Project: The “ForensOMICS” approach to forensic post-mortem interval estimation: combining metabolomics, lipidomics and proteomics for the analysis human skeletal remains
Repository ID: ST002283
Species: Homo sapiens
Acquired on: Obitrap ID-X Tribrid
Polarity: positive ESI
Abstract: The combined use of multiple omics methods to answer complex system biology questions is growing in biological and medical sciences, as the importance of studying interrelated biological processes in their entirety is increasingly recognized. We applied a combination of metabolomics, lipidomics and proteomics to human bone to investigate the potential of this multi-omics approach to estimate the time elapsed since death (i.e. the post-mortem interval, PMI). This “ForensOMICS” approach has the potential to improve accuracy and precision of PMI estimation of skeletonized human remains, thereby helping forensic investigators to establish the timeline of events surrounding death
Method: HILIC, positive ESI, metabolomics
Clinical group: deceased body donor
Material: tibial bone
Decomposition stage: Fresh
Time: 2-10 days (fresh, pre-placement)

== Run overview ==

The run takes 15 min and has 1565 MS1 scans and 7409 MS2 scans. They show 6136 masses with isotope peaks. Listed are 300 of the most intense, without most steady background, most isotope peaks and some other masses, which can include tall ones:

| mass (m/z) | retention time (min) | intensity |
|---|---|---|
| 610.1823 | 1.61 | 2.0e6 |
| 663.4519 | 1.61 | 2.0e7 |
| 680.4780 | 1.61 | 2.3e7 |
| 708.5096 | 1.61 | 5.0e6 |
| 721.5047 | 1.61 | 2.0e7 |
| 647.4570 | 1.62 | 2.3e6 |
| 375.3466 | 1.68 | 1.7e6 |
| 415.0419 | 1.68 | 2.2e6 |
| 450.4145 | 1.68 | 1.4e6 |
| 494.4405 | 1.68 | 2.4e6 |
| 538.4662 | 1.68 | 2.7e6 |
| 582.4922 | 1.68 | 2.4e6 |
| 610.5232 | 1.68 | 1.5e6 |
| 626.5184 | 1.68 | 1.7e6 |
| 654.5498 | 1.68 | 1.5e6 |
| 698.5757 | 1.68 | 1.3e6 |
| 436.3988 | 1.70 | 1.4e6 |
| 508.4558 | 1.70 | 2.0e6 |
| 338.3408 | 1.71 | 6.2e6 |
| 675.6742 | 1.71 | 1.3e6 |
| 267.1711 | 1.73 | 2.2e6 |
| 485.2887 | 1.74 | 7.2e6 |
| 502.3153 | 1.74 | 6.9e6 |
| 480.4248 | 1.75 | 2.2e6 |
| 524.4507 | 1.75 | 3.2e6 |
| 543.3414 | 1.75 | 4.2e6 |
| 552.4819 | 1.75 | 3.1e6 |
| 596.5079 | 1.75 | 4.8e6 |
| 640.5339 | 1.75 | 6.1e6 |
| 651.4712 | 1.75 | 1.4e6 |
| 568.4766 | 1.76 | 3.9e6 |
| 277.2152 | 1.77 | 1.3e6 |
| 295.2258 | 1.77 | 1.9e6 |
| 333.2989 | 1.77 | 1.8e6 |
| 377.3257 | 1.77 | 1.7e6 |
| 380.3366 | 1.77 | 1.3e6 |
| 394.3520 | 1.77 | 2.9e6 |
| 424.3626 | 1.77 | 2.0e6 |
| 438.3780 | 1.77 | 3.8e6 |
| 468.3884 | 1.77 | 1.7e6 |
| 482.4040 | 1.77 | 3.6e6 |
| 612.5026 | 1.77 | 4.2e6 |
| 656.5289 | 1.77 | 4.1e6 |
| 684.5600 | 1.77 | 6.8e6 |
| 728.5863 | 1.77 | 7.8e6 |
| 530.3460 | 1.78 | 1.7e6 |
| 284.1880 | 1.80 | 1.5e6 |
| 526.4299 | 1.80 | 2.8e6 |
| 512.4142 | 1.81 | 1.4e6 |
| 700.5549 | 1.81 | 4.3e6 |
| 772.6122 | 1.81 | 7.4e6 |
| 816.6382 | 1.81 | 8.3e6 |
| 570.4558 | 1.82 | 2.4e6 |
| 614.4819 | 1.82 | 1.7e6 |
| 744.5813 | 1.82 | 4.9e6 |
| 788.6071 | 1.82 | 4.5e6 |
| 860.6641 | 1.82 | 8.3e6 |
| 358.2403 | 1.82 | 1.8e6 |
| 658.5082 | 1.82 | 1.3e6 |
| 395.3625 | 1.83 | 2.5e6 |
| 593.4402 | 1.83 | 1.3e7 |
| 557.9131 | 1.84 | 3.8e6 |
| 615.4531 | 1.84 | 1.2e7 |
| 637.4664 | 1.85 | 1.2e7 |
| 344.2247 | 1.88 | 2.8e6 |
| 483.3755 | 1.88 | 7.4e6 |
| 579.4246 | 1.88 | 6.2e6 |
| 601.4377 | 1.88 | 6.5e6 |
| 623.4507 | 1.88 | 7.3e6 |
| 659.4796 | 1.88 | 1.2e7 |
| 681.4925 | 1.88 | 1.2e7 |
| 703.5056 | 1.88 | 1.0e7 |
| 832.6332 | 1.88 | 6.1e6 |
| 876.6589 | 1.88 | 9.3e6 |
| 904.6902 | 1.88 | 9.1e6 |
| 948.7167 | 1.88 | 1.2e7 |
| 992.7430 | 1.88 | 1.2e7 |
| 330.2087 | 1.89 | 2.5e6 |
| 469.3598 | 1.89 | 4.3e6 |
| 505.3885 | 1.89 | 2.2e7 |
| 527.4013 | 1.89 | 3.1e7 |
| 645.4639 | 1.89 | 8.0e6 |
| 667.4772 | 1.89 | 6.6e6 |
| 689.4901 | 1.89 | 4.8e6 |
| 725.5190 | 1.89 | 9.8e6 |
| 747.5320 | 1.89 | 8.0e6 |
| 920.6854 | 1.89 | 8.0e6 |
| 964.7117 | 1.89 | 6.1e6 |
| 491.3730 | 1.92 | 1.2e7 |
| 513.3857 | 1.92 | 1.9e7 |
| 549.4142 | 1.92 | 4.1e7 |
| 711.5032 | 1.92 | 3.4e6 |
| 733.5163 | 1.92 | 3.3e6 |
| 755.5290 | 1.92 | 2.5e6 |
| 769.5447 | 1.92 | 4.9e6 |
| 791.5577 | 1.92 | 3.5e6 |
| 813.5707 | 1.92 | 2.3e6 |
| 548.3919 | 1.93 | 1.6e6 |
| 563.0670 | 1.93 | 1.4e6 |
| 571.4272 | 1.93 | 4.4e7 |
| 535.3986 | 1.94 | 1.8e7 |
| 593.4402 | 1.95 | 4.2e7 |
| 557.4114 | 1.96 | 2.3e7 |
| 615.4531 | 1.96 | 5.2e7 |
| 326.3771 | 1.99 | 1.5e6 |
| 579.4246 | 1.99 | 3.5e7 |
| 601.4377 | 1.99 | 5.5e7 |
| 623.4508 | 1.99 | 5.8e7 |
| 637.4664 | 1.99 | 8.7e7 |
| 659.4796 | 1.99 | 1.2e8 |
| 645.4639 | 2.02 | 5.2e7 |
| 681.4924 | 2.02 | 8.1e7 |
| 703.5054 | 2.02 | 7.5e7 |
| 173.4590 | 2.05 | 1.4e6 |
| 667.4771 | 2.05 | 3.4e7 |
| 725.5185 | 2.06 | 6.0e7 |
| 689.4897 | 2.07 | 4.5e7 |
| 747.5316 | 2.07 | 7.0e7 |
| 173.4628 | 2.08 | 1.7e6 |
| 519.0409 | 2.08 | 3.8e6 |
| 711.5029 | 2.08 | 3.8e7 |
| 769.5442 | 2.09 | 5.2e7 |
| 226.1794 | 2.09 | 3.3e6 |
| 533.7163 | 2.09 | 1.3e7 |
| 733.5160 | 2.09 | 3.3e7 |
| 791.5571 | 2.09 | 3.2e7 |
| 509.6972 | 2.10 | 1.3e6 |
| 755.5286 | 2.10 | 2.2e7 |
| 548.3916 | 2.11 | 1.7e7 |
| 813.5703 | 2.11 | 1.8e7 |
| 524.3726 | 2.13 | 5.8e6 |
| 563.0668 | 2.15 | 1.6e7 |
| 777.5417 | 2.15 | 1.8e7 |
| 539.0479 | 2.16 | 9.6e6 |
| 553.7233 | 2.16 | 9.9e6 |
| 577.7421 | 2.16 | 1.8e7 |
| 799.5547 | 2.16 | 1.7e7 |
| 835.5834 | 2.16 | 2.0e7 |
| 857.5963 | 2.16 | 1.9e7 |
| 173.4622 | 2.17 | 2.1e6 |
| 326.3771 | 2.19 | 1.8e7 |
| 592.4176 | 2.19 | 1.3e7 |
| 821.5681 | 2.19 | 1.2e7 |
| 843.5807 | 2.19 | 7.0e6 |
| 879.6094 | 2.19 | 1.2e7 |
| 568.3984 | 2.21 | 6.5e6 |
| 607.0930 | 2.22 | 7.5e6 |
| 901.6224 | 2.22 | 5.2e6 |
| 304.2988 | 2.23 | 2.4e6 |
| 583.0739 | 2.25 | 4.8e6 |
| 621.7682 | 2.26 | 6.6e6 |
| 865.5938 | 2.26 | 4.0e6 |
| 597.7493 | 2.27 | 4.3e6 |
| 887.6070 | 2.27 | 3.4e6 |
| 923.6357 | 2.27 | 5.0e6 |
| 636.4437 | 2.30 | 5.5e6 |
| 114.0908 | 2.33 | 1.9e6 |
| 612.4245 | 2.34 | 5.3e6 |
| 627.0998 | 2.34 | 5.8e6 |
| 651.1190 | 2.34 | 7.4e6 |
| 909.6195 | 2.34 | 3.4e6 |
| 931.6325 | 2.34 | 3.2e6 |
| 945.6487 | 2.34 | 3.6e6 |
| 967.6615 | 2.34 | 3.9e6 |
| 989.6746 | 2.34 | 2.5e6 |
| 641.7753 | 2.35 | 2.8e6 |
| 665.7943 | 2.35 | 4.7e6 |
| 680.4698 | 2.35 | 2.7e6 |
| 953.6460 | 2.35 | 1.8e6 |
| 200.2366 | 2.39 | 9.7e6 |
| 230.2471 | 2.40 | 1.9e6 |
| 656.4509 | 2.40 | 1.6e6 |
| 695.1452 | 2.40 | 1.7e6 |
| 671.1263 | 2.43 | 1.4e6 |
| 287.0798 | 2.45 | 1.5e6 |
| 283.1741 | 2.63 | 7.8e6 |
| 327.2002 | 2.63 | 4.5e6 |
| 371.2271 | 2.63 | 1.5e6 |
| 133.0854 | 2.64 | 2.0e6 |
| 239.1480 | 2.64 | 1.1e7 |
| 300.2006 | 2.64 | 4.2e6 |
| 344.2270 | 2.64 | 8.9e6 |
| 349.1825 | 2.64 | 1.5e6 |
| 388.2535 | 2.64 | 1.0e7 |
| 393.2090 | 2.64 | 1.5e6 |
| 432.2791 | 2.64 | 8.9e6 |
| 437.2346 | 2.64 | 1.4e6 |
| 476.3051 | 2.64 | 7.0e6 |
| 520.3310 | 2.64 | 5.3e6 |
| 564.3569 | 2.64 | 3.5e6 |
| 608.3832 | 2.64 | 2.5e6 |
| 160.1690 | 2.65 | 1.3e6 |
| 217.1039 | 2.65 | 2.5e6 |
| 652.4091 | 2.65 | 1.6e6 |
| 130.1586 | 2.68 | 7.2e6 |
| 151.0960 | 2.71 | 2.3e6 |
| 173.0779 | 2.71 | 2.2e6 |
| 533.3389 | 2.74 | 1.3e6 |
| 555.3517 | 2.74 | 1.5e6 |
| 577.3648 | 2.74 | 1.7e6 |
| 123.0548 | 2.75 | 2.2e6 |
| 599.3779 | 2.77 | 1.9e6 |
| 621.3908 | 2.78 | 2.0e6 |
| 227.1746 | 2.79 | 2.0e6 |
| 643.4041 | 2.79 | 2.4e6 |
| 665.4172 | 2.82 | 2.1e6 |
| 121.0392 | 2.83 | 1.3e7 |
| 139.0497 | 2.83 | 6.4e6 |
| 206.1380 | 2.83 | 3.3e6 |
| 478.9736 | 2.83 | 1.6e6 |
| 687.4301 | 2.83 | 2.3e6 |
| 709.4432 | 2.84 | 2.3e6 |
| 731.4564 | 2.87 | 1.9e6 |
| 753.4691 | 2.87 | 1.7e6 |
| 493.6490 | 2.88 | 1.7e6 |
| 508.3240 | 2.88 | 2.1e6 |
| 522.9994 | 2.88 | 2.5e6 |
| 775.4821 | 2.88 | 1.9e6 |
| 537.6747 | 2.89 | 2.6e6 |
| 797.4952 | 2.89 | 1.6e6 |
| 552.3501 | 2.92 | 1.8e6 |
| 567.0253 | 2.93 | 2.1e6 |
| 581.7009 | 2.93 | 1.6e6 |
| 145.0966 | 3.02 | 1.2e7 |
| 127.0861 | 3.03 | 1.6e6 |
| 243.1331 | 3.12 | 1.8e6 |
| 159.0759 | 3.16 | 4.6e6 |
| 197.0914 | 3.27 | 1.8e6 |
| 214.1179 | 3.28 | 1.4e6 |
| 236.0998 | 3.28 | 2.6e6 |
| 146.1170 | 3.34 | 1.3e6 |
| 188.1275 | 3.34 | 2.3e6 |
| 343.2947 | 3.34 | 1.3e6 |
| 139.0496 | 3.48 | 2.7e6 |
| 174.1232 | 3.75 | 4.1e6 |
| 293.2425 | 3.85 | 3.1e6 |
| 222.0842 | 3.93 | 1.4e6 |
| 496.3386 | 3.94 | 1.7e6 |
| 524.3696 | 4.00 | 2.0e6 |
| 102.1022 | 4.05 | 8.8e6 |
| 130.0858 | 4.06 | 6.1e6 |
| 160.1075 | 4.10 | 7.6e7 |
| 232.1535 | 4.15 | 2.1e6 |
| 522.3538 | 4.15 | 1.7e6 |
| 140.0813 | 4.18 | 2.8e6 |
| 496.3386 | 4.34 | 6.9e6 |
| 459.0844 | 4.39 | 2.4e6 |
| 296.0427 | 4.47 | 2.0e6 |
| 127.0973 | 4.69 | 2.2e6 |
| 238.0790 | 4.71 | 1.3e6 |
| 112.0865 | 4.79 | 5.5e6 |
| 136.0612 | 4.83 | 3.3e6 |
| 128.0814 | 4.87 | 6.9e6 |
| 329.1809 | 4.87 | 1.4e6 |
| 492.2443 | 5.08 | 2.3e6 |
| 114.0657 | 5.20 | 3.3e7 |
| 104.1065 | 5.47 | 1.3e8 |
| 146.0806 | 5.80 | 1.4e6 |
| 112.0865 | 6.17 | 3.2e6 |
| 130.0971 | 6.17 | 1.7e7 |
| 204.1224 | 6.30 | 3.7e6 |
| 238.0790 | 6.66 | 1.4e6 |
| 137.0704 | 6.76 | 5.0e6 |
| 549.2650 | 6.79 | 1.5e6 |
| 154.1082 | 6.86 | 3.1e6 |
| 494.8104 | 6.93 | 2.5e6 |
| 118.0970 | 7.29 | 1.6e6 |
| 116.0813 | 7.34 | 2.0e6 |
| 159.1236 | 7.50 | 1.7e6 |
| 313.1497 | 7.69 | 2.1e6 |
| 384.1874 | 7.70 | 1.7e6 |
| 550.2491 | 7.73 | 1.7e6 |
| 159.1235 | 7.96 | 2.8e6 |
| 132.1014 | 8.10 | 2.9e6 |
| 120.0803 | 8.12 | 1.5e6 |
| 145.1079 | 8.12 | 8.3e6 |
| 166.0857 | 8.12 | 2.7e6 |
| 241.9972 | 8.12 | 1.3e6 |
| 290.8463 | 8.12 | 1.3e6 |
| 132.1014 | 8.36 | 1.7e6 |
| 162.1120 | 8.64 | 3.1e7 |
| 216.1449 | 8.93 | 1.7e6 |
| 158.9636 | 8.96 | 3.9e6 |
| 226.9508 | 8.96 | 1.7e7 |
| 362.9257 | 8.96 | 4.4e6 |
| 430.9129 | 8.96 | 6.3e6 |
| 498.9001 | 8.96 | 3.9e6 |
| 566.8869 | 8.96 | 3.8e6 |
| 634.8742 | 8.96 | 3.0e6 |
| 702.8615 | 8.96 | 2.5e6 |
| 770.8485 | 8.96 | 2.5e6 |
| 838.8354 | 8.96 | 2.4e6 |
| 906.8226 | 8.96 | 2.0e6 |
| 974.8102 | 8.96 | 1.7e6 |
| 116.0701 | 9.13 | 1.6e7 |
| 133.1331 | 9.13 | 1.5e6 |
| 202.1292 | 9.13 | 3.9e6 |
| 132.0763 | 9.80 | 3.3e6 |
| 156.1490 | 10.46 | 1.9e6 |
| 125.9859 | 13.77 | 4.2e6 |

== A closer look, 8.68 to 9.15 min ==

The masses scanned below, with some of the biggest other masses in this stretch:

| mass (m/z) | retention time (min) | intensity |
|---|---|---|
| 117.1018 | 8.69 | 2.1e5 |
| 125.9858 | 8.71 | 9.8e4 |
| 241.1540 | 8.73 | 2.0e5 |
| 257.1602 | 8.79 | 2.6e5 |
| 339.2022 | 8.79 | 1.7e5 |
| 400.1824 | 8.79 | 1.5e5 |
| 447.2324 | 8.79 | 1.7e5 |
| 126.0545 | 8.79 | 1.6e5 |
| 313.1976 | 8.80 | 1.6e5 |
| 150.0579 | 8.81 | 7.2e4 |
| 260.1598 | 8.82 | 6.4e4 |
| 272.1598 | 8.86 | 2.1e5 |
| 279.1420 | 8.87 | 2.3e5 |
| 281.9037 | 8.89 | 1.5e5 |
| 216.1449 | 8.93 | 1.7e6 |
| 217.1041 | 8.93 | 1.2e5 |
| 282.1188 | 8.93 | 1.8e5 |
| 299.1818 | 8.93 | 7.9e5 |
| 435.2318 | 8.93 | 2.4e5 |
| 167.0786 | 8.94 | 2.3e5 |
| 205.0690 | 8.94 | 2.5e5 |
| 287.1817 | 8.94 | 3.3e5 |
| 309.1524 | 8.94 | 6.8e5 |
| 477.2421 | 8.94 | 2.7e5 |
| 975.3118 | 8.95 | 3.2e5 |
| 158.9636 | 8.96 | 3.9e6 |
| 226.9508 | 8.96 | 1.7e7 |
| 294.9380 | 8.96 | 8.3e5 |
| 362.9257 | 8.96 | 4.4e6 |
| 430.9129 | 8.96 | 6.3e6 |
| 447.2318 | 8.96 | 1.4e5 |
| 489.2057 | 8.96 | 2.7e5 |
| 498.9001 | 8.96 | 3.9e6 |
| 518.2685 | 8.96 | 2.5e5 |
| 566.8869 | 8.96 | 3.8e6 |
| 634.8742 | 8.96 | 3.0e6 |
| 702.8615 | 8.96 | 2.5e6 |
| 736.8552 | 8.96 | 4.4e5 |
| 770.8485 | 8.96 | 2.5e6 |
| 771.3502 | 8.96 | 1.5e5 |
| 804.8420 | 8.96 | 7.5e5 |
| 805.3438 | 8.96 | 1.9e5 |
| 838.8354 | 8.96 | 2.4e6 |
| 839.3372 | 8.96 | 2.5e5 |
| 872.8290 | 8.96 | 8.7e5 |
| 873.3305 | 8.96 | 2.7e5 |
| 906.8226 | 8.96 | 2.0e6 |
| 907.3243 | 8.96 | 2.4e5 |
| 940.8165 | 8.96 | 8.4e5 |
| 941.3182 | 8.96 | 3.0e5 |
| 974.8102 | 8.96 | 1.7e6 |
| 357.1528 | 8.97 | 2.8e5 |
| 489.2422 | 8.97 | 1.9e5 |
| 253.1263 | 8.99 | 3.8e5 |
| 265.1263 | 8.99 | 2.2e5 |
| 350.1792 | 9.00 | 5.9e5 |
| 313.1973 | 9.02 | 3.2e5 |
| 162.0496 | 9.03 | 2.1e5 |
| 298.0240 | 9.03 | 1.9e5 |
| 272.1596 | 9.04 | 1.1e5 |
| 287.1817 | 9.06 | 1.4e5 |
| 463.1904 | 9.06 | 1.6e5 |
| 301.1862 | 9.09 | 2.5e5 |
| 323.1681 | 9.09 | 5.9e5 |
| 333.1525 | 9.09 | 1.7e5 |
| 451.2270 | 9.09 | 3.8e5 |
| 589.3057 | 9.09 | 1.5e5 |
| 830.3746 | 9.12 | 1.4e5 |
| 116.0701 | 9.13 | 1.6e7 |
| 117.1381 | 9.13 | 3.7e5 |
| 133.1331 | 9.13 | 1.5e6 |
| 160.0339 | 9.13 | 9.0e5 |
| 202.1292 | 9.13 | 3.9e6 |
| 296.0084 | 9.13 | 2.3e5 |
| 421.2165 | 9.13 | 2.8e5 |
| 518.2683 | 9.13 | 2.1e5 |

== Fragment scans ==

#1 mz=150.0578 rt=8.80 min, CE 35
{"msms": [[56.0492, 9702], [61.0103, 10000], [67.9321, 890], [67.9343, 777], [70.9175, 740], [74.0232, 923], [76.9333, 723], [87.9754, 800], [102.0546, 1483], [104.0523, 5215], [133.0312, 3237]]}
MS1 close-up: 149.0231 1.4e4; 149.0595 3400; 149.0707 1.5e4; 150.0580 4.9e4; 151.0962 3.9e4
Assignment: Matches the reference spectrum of Methionine. Formula C5H11NO2S, ion [M+H]+, structure CSCCC(N)C(=O)O. Belongs to Carboxylic acids and derivatives.
Peak formulas, by exact mass:
  56.0492 C3H6N+ (C2H6O2S lost)
  61.0103 C2H5S+ (C3H7NO2 lost)
  102.0546 C4H8NO2+ (CH4S lost)
  104.0523 C4H10NS+ (CH2O2 lost)
  133.0312 C5H9O2S+ (NH3 lost)

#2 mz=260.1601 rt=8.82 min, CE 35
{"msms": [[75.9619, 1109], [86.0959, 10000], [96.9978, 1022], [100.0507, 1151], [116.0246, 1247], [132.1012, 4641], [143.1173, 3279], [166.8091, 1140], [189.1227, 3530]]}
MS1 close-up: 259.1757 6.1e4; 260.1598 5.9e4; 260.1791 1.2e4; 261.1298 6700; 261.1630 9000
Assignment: C11H22N3O4+; most likely C11H21N3O4 as [M+H]+. No structure assigned.
Possible structures for C11H21N3O4 [M+H]+ (probability):
  Ala-Gly-Leu, CC(C)CC(NC(=O)CNC(=O)C(C)N)C(=O)O (0.45)
  Ala-Gly-Ile, CCC(C)C(NC(=O)CNC(=O)C(C)N)C(=O)O (0.07)
  other (0.48)
Peak formulas, by exact mass:
  86.0959 C5H12N+
  100.0507 C3H6N3O+
  132.1012 C6H14NO2+
  143.1173 C7H15N2O+
  189.1227 C8H17N2O3+ (C3H5NO lost)

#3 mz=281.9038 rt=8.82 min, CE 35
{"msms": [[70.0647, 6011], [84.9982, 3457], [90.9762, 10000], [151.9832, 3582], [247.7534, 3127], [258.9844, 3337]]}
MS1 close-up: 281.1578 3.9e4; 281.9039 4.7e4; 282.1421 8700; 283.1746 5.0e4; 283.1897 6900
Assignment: Likely inorganic or metal-containing ion.

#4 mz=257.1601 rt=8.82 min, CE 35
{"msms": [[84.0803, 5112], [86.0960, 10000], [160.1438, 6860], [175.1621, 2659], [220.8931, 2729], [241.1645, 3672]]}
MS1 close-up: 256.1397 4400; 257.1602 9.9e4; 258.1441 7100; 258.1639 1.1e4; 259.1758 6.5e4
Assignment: C11H21N4O3+; most likely C11H20N4O3 as [M+H]+. No structure assigned. A better scan would help confirm this.
Peak formulas, by exact mass:
  84.0803 C5H10N+
  86.0960 C5H12N+
  160.1438 C7H18N3O+ (C4H3NO2 lost)

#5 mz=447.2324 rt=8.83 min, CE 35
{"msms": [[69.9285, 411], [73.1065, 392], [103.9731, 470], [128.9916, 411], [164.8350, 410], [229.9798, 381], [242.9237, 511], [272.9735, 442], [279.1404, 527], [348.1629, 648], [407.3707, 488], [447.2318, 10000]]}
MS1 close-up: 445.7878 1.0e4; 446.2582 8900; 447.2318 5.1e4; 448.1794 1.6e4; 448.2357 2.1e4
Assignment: Tentative composition C19H32N6NaO5+. This ion alone may not settle the call.

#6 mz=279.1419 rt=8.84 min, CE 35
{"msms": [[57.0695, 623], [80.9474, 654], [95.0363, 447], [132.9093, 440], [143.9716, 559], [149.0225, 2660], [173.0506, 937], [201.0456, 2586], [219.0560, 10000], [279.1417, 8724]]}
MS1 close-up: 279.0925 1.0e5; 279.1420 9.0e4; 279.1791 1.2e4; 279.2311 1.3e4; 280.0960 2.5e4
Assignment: The ion is C11H20N4NaO3+. This ion alone may not settle the call. The spectrum may be mixed.

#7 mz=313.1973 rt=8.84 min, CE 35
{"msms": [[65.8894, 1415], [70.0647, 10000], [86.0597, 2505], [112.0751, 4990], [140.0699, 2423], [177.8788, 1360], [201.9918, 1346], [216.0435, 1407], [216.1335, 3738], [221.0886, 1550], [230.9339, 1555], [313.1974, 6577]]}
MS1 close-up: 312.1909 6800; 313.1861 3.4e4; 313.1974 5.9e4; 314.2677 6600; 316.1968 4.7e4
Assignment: C13H25N6O3+; most likely C13H24N6O3 as [M+H]+. No structure assigned. Class: Carboxylic acids and derivatives. A better scan would help confirm this.
Possible structures for C13H24N6O3 [M+H]+ (probability):
  NC(=O)C1CCCN1C(=O)CNC(=O)CCCCN=C(N)N (in silico) (0.17)
  other (0.83)
Peak formulas, by exact mass:
  70.0647 C4H8N+
  86.0597 C4H8NO+
  112.0751 C6H10NO+
  140.0699 C7H10NO2+
  216.1335 C9H18N3O3+ (C4H7N3 lost)
  313.1974 C13H25N6O3+ precursor

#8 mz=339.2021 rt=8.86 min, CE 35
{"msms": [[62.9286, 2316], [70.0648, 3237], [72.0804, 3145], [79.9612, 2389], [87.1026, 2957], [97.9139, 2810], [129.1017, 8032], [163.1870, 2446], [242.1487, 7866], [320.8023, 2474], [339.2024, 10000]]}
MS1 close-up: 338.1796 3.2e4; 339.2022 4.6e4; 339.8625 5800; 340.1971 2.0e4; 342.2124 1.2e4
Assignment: The ion is C16H27N4O4+. A better scan would help confirm this.
Possible structures for C16H26N4O4 [M+H]+ (probability):
  NCCCCC(NC(=O)C1CC=CN1C(=O)C1CCCN1)C(=O)O (in silico) (0.12)
  other (0.88)
Peak formulas, by exact mass:
  70.0648 C4H8N+
  72.0804 C4H10N+
  129.1017 C6H13N2O+
  242.1487 C11H20N3O3+ (C5H7NO lost)
  339.2024 C16H27N4O4+ precursor

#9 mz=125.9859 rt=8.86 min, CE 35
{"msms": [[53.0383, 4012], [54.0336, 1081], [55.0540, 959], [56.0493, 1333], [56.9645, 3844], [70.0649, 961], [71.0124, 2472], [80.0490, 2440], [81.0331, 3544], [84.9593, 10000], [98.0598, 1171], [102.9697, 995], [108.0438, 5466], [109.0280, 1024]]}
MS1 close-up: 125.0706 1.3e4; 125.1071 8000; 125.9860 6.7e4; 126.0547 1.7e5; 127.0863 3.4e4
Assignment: No confident formula. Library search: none. The spectrum may be mixed.

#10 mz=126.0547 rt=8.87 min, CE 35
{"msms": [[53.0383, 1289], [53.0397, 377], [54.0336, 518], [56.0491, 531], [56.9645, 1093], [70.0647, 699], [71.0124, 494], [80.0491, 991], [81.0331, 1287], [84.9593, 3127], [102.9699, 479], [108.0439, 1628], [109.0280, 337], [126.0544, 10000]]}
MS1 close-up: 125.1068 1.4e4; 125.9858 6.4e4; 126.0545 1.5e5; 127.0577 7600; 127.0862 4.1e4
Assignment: C6H8NO2+; most likely C6H7NO2 as [M+H]+. No structure assigned.
Possible structures for C6H7NO2 [M+H]+ (probability):
  2-methyl-4H-1,4-oxazepin-5-one, CC1=CNC(=O)C=CO1 (0.05)
  5-hydroxy-2-methyl-3H-pyridin-4-one, CC1=NC=C(O)C(=O)C1 (0.04)
  5-hydroxy-6-methyl-3H-pyridin-4-one, CC1=C(O)C(=O)CC=N1 (0.03)
  other (0.88)
Peak formulas, by exact mass:
  53.0383 C4H5+ (C2H3NO2 lost)
  54.0336 C3H4N+ (C3H4O2 lost)
  56.0491 C3H6N+ (C3H2O2 lost)
  70.0647 C4H8N+ (C2O2 lost)
  71.0124 C3H3O2+ (C3H5N lost)
  80.0491 C5H6N+ (CH2O2 lost)
  81.0331 C5H5O+ (CH3NO lost)
  108.0439 C6H6NO+ (H2O lost)
  109.0280 C6H5O2+ (NH3 lost)
  126.0544 C6H8NO2+ precursor

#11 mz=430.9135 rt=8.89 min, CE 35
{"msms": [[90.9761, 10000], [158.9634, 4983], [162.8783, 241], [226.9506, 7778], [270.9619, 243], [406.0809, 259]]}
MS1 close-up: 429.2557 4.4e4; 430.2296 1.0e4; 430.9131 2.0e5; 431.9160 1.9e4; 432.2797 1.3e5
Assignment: Likely salt cluster ion.

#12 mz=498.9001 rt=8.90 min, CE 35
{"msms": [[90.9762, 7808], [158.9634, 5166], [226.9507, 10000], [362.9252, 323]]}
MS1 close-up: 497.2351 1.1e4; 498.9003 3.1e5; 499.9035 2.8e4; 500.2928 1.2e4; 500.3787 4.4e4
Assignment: Likely salt cluster ion.

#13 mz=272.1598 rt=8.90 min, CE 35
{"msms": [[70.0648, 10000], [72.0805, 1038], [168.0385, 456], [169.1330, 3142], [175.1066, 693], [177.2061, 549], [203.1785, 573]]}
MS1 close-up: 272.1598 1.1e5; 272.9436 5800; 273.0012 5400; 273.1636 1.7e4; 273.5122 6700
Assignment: Likely Pro-Val-Gly, CC(C)C(NC(=O)C1CCCN1)C(=O)NCC(=O)O or a close isomer (C12H21N3O4, [M+H]+). Class: Carboxylic acids and derivatives.
Peak formulas, by exact mass:
  70.0648 C4H8N+
  72.0805 C4H10N+
  169.1330 C9H17N2O+
  175.1066 C7H15N2O3+ (C5H7NO lost)

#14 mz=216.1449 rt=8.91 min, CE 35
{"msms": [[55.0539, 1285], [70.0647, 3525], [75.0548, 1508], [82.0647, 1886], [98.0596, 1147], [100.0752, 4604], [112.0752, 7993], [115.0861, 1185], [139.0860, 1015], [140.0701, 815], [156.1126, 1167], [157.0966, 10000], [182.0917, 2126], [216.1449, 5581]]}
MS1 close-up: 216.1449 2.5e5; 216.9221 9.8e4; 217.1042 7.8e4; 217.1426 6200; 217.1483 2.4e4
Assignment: Likely NC(=O)CNC(=O)CCCCN=C(N)N (C8H17N5O2, [M+H]+). Class: Carboxylic acids and derivatives.
Possible structures for C8H17N5O2 [M+H]+ (probability):
  NC(=O)CNC(=O)CCCCN=C(N)N (0.71)
  NCC(=O)NC(C=O)CCCN=C(N)N (0.05)
  other (0.24)
Peak formulas, by exact mass:
  55.0539 C4H7+
  70.0647 C4H8N+
  75.0548 C2H7N2O+
  82.0647 C5H8N+
  98.0596 C5H8NO+
  100.0752 C5H10NO+
  112.0752 C6H10NO+
  115.0861 C5H11N2O+
  139.0860 C7H11N2O+ (CH7N3O lost)
  156.1126 C7H14N3O+ (CH4N2O lost)
  157.0966 C7H13N2O2+ (*CCCCC(=O)NCC(N)=O)
  216.1449 C8H18N5O2+ precursor

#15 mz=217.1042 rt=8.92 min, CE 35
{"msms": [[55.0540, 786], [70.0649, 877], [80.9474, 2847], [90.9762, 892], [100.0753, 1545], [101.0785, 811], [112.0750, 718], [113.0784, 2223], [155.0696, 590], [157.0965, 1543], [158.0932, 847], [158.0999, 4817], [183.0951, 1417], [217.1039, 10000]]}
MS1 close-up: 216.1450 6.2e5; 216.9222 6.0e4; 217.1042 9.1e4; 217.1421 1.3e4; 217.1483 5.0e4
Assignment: No confident formula. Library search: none. The spectrum may be mixed.

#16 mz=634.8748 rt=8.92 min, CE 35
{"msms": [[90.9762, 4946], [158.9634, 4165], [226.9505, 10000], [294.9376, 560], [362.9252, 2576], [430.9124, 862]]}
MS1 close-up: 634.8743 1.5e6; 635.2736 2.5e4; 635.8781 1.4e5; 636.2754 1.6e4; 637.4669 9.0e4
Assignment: Likely salt cluster ion.

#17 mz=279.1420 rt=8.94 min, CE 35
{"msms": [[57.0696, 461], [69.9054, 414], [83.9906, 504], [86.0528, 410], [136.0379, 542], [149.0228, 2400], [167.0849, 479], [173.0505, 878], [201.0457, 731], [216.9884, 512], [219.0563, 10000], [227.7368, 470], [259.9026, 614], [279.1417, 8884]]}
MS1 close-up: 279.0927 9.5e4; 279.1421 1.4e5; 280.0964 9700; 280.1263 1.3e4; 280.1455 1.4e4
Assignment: The ion is C11H20N4NaO3+. This ion alone may not settle the call.

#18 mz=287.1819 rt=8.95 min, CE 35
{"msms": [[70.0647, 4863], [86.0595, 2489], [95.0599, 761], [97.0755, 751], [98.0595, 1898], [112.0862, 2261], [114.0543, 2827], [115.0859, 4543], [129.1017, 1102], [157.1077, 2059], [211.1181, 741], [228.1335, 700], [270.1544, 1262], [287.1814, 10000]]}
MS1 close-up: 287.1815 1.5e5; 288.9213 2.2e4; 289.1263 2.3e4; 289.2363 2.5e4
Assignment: C11H23N6O3+; most likely C11H22N6O3 as [M+H]+. No structure assigned. Class: Carboxylic acids and derivatives.
Peak formulas, by exact mass:
  70.0647 C4H8N+
  86.0595 C4H8NO+
  95.0599 C5H7N2+
  97.0755 C5H9N2+
  98.0595 C5H8NO+
  112.0862 C5H10N3+
  114.0543 C5H8NO2+
  115.0859 C5H11N2O+
  129.1017 C6H13N2O+
  157.1077 C6H13N4O+
  211.1181 C9H15N4O2+ (C2H8N2O lost)
  228.1335 C10H18N3O3+ (CH5N3 lost)
  270.1544 C11H20N5O3+ (NH3 lost)
  287.1814 C11H23N6O3+ precursor

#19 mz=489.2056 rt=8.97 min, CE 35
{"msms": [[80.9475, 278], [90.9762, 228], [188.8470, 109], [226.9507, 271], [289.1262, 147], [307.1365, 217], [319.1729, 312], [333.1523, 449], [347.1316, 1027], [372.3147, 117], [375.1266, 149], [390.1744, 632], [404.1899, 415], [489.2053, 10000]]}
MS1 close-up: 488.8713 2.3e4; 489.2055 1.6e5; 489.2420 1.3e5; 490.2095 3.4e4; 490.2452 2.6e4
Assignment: Candidate ion formulas, none certain: C21H33N2O11+, score 0.64. Assuming C21H33N2O11+: assigned product ions: 404.1899 C18H30NO9+, 390.1744 C17H28NO9+, 375.1266 C16H23O10+, 347.1316 C15H23O9+, 333.1523 C15H25O8+, 319.1729 C15H27O7+, 307.1365 C13H23O8+, 289.1262 C13H21O7+. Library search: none.

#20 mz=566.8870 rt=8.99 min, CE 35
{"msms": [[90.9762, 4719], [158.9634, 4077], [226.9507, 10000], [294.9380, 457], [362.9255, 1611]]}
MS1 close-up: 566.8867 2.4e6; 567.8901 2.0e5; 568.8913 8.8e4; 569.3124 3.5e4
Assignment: Likely salt cluster ion.

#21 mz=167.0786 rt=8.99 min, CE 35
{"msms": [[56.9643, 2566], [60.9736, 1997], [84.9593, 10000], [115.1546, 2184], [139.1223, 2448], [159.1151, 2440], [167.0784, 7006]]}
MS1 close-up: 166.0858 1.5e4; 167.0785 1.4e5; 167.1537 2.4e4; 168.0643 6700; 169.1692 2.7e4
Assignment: Likely inorganic or metal-containing ion. A better scan would help confirm this.

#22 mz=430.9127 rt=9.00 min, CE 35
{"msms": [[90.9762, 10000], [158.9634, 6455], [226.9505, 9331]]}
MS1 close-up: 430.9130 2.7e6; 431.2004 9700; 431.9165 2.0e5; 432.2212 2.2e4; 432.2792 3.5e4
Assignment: Likely salt cluster ion.

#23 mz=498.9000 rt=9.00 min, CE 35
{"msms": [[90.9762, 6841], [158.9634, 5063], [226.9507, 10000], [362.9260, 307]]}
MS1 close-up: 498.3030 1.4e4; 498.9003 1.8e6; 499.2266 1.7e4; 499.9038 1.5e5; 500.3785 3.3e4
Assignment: Likely salt cluster ion.

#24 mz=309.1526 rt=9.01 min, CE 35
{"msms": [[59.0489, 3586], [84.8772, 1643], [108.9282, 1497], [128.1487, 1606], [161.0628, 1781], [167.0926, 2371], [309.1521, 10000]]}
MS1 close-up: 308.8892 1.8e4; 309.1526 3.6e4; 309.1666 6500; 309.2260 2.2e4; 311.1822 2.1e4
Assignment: C12H22N4NaO4+; most likely C12H22N4O4 as [M+Na]+. No structure assigned. A better scan would help confirm this. The spectrum may be mixed.
Peak formulas, by exact mass:
  59.0489 C3H7O+
  167.0926 C7H11N4O+
  309.1521 C12H22N4NaO4+ precursor

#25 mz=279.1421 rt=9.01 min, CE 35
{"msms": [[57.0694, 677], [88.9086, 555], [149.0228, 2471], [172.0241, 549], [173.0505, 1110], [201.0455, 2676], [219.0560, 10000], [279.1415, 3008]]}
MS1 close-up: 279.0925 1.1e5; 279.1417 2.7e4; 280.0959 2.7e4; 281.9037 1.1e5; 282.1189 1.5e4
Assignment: The ion is C11H20N4NaO3+. This ion alone may not settle the call. The spectrum may be mixed.

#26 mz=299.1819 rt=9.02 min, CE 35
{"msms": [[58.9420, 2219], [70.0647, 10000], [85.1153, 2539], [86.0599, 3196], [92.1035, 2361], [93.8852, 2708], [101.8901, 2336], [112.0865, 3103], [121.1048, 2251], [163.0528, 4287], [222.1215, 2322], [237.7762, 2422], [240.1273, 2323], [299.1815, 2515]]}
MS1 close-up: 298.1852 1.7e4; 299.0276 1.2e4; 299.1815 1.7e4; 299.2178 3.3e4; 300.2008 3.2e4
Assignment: The ion is C12H23N6O3+. A better scan would help confirm this. The spectrum may be mixed.

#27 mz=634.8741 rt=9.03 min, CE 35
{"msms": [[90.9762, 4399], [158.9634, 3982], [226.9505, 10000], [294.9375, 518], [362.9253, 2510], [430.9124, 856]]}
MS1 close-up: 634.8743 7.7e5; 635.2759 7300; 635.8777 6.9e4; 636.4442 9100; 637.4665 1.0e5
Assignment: Likely salt cluster ion.

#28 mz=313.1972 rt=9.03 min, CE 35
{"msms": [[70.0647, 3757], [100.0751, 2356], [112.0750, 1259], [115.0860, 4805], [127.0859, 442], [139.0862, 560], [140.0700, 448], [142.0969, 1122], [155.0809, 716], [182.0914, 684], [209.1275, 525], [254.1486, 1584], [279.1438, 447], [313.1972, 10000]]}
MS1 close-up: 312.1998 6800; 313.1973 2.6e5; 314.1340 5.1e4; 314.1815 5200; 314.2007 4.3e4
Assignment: C13H25N6O3+; most likely C13H24N6O3 as [M+H]+. No structure assigned. Class: Carboxylic acids and derivatives.
Possible structures for C13H24N6O3 [M+H]+ (probability):
  NC(=O)C1CCCN1C(=O)CNC(=O)CCCCN=C(N)N (in silico) (0.22)
  other (0.78)
Peak formulas, by exact mass:
  70.0647 C4H8N+
  100.0751 C5H10NO+
  112.0750 C6H10NO+
  115.0860 C5H11N2O+
  127.0859 C6H11N2O+
  139.0862 C7H11N2O+
  140.0700 C7H10NO2+
  142.0969 C6H12N3O+
  155.0809 C7H11N2O2+
  182.0914 C8H12N3O2+
  209.1275 C11H17N2O2+
  254.1486 C12H20N3O3+ (CH5N3 lost)
  313.1972 C13H25N6O3+ precursor

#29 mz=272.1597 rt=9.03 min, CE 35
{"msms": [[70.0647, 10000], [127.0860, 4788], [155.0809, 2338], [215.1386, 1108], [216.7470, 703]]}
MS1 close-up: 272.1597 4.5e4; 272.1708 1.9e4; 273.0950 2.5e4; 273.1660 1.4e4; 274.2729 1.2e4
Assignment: Tentatively Gly-Pro-Val, CC(C)C(NC(=O)C1CCCN1C(=O)CN)C(=O)O or a related isomer (C12H21N3O4, [M+H]+).
Peak formulas, by exact mass:
  70.0647 C4H8N+
  127.0860 C6H11N2O+
  155.0809 C7H11N2O2+
  215.1386 C10H19N2O3+ (C2H3NO lost)

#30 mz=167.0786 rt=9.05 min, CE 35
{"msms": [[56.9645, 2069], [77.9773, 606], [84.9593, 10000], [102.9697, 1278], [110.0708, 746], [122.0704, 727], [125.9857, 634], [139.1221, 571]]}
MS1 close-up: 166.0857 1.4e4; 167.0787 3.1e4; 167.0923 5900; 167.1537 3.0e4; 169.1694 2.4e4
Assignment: Likely inorganic or metal-containing ion. The spectrum may be mixed.

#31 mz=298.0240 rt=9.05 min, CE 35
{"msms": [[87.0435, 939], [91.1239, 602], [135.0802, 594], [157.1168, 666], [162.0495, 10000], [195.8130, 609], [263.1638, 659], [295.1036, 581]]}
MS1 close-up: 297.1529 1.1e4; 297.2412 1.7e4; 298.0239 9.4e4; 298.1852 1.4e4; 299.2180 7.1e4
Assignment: No confident formula. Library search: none.

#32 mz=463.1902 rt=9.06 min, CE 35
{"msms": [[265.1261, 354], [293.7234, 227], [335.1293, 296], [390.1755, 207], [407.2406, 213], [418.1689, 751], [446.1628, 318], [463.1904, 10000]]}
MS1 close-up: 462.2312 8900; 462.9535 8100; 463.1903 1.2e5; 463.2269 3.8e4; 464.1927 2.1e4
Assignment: The ion is best explained as C19H31N2O11+.
Peak formulas, by exact mass:
  265.1261 C11H21O7+
  335.1293 C9H23N2O11+
  390.1755 C17H28NO9+ (C2H3NO2 lost)
  418.1689 C18H28NO10+ (CH3NO lost)
  446.1628 C19H28NO11+ (NH3 lost)
  463.1904 C19H31N2O11+ precursor

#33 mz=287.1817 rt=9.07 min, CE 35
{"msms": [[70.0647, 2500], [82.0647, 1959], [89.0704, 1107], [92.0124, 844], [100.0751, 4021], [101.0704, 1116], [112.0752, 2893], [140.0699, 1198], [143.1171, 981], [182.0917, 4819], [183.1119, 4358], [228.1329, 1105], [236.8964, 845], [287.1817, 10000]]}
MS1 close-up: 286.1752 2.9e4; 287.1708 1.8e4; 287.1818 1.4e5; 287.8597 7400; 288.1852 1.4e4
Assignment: Tentative composition C11H23N6O3+.
Peak formulas, by exact mass:
  70.0647 C4H8N+
  82.0647 C5H8N+
  89.0704 C3H9N2O+
  100.0751 C5H10NO+
  101.0704 C4H9N2O+
  112.0752 C6H10NO+
  140.0699 C7H10NO2+
  143.1171 C7H15N2O+
  182.0917 C8H12N3O2+
  183.1119 C9H15N2O2+
  228.1329 C10H18N3O3+ (CH5N3 lost)
  287.1817 C11H23N6O3+ precursor

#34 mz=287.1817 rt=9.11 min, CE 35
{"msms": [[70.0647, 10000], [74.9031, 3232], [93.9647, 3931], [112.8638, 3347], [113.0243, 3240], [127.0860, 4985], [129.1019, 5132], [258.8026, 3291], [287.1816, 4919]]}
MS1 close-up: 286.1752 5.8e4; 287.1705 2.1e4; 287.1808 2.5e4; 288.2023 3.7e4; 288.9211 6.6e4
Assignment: The ion is C11H23N6O3+. This ion alone may not settle the call.
Peak formulas, by exact mass:
  70.0647 C4H8N+
  127.0860 C6H11N2O+
  129.1019 C6H13N2O+
  287.1816 C11H23N6O3+ precursor

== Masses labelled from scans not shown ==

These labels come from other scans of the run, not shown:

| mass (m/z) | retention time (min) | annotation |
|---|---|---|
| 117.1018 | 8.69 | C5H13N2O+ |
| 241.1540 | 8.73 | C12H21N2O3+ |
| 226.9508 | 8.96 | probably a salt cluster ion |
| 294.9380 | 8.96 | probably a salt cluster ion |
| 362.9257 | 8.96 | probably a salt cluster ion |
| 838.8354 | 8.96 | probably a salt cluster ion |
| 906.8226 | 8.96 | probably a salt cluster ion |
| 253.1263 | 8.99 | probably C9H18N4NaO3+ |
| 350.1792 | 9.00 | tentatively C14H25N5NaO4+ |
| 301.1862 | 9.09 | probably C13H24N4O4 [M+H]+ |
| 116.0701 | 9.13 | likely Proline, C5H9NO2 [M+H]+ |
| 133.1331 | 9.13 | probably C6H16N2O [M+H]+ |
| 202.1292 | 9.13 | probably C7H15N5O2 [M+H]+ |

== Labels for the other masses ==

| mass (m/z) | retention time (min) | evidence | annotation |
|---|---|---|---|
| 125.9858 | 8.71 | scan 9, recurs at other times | unknown (perhaps background, or a peak's tail) |
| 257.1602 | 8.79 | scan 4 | probably C11H20N4O3 [M+H]+ |
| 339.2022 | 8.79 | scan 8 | probably C16H27N4O4+ |
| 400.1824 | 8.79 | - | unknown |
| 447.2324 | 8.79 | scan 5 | tentatively C19H32N6NaO5+ |
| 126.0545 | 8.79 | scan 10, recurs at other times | probably C6H7NO2 [M+H]+ (perhaps background, or a peak's tail) |
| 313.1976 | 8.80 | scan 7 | probably C13H24N6O3 [M+H]+ |
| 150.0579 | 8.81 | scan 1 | putatively Methionine, C5H11NO2S [M+H]+ |
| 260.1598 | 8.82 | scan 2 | probably C11H21N3O4 [M+H]+ |
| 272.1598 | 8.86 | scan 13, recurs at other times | likely Pro-Val-Gly or an isomer, C12H21N3O4 [M+H]+ (perhaps background, or a peak's tail) |
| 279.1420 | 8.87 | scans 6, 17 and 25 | probably C11H20N4NaO3+ (the spectrum may be mixed) |
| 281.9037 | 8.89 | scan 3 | probably an inorganic or metal-containing ion |
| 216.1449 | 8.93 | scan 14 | likely NC(=O)CNC(=O)CCCCN=C(N)N, C8H17N5O2 [M+H]+ |
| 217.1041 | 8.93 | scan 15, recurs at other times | unknown (perhaps background, or a peak's tail) |
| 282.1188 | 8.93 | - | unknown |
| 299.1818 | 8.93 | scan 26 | probably C12H23N6O3+ (the spectrum may be mixed) |
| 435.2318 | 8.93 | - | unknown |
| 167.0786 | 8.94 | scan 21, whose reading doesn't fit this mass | unknown |
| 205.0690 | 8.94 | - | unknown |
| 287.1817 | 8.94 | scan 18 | probably C11H22N6O3 [M+H]+ |
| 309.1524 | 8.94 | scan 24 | probably C12H22N4O4 [M+Na]+ (the spectrum may be mixed) |
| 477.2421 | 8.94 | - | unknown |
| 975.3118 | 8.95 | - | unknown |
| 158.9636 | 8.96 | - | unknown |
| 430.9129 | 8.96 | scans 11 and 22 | probably a salt cluster ion |
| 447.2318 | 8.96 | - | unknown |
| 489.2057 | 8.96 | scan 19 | unknown |
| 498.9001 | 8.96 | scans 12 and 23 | probably a salt cluster ion |
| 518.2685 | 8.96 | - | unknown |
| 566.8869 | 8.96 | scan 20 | probably a salt cluster ion |
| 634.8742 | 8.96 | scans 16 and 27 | probably a salt cluster ion |
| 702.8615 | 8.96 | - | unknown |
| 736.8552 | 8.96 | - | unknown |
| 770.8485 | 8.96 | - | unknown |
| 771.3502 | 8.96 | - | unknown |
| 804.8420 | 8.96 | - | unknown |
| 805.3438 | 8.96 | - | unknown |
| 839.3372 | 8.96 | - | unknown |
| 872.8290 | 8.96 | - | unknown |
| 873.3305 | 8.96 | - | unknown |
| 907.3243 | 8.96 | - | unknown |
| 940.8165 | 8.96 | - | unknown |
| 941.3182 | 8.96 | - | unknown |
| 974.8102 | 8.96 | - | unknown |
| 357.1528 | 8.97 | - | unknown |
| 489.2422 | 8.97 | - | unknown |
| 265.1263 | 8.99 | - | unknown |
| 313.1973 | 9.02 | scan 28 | probably C13H24N6O3 [M+H]+ |
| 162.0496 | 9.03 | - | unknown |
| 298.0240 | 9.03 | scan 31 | unknown |
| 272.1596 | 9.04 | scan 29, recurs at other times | tentatively Gly-Pro-Val or an isomer, C12H21N3O4 [M+H]+ (perhaps background, or a peak's tail) |
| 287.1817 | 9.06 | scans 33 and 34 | tentatively C11H23N6O3+ |
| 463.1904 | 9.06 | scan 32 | C19H31N2O11+ |
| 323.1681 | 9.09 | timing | probably [M+Na]+ of the molecule that gives 301.1862 (C13H24N4O4) |
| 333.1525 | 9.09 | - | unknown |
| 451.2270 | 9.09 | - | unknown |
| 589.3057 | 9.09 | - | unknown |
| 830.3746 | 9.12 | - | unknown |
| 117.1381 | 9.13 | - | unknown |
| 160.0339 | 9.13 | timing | probably [M+2Na-H]+ of the molecule that gives 116.0701 (likely Proline) |
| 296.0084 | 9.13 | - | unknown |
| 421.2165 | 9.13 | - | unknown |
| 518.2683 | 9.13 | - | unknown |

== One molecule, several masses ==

- At 9.09 min, 2 masses probably come from one molecule, C13H24N4O4: 301.1862 [M+H]+ and 323.1681 [M+Na]+.
- At 9.13 min, 2 masses probably come from one molecule, likely Proline (C5H9NO2): 116.0701 [M+H]+ and 160.0339 [M+2Na-H]+.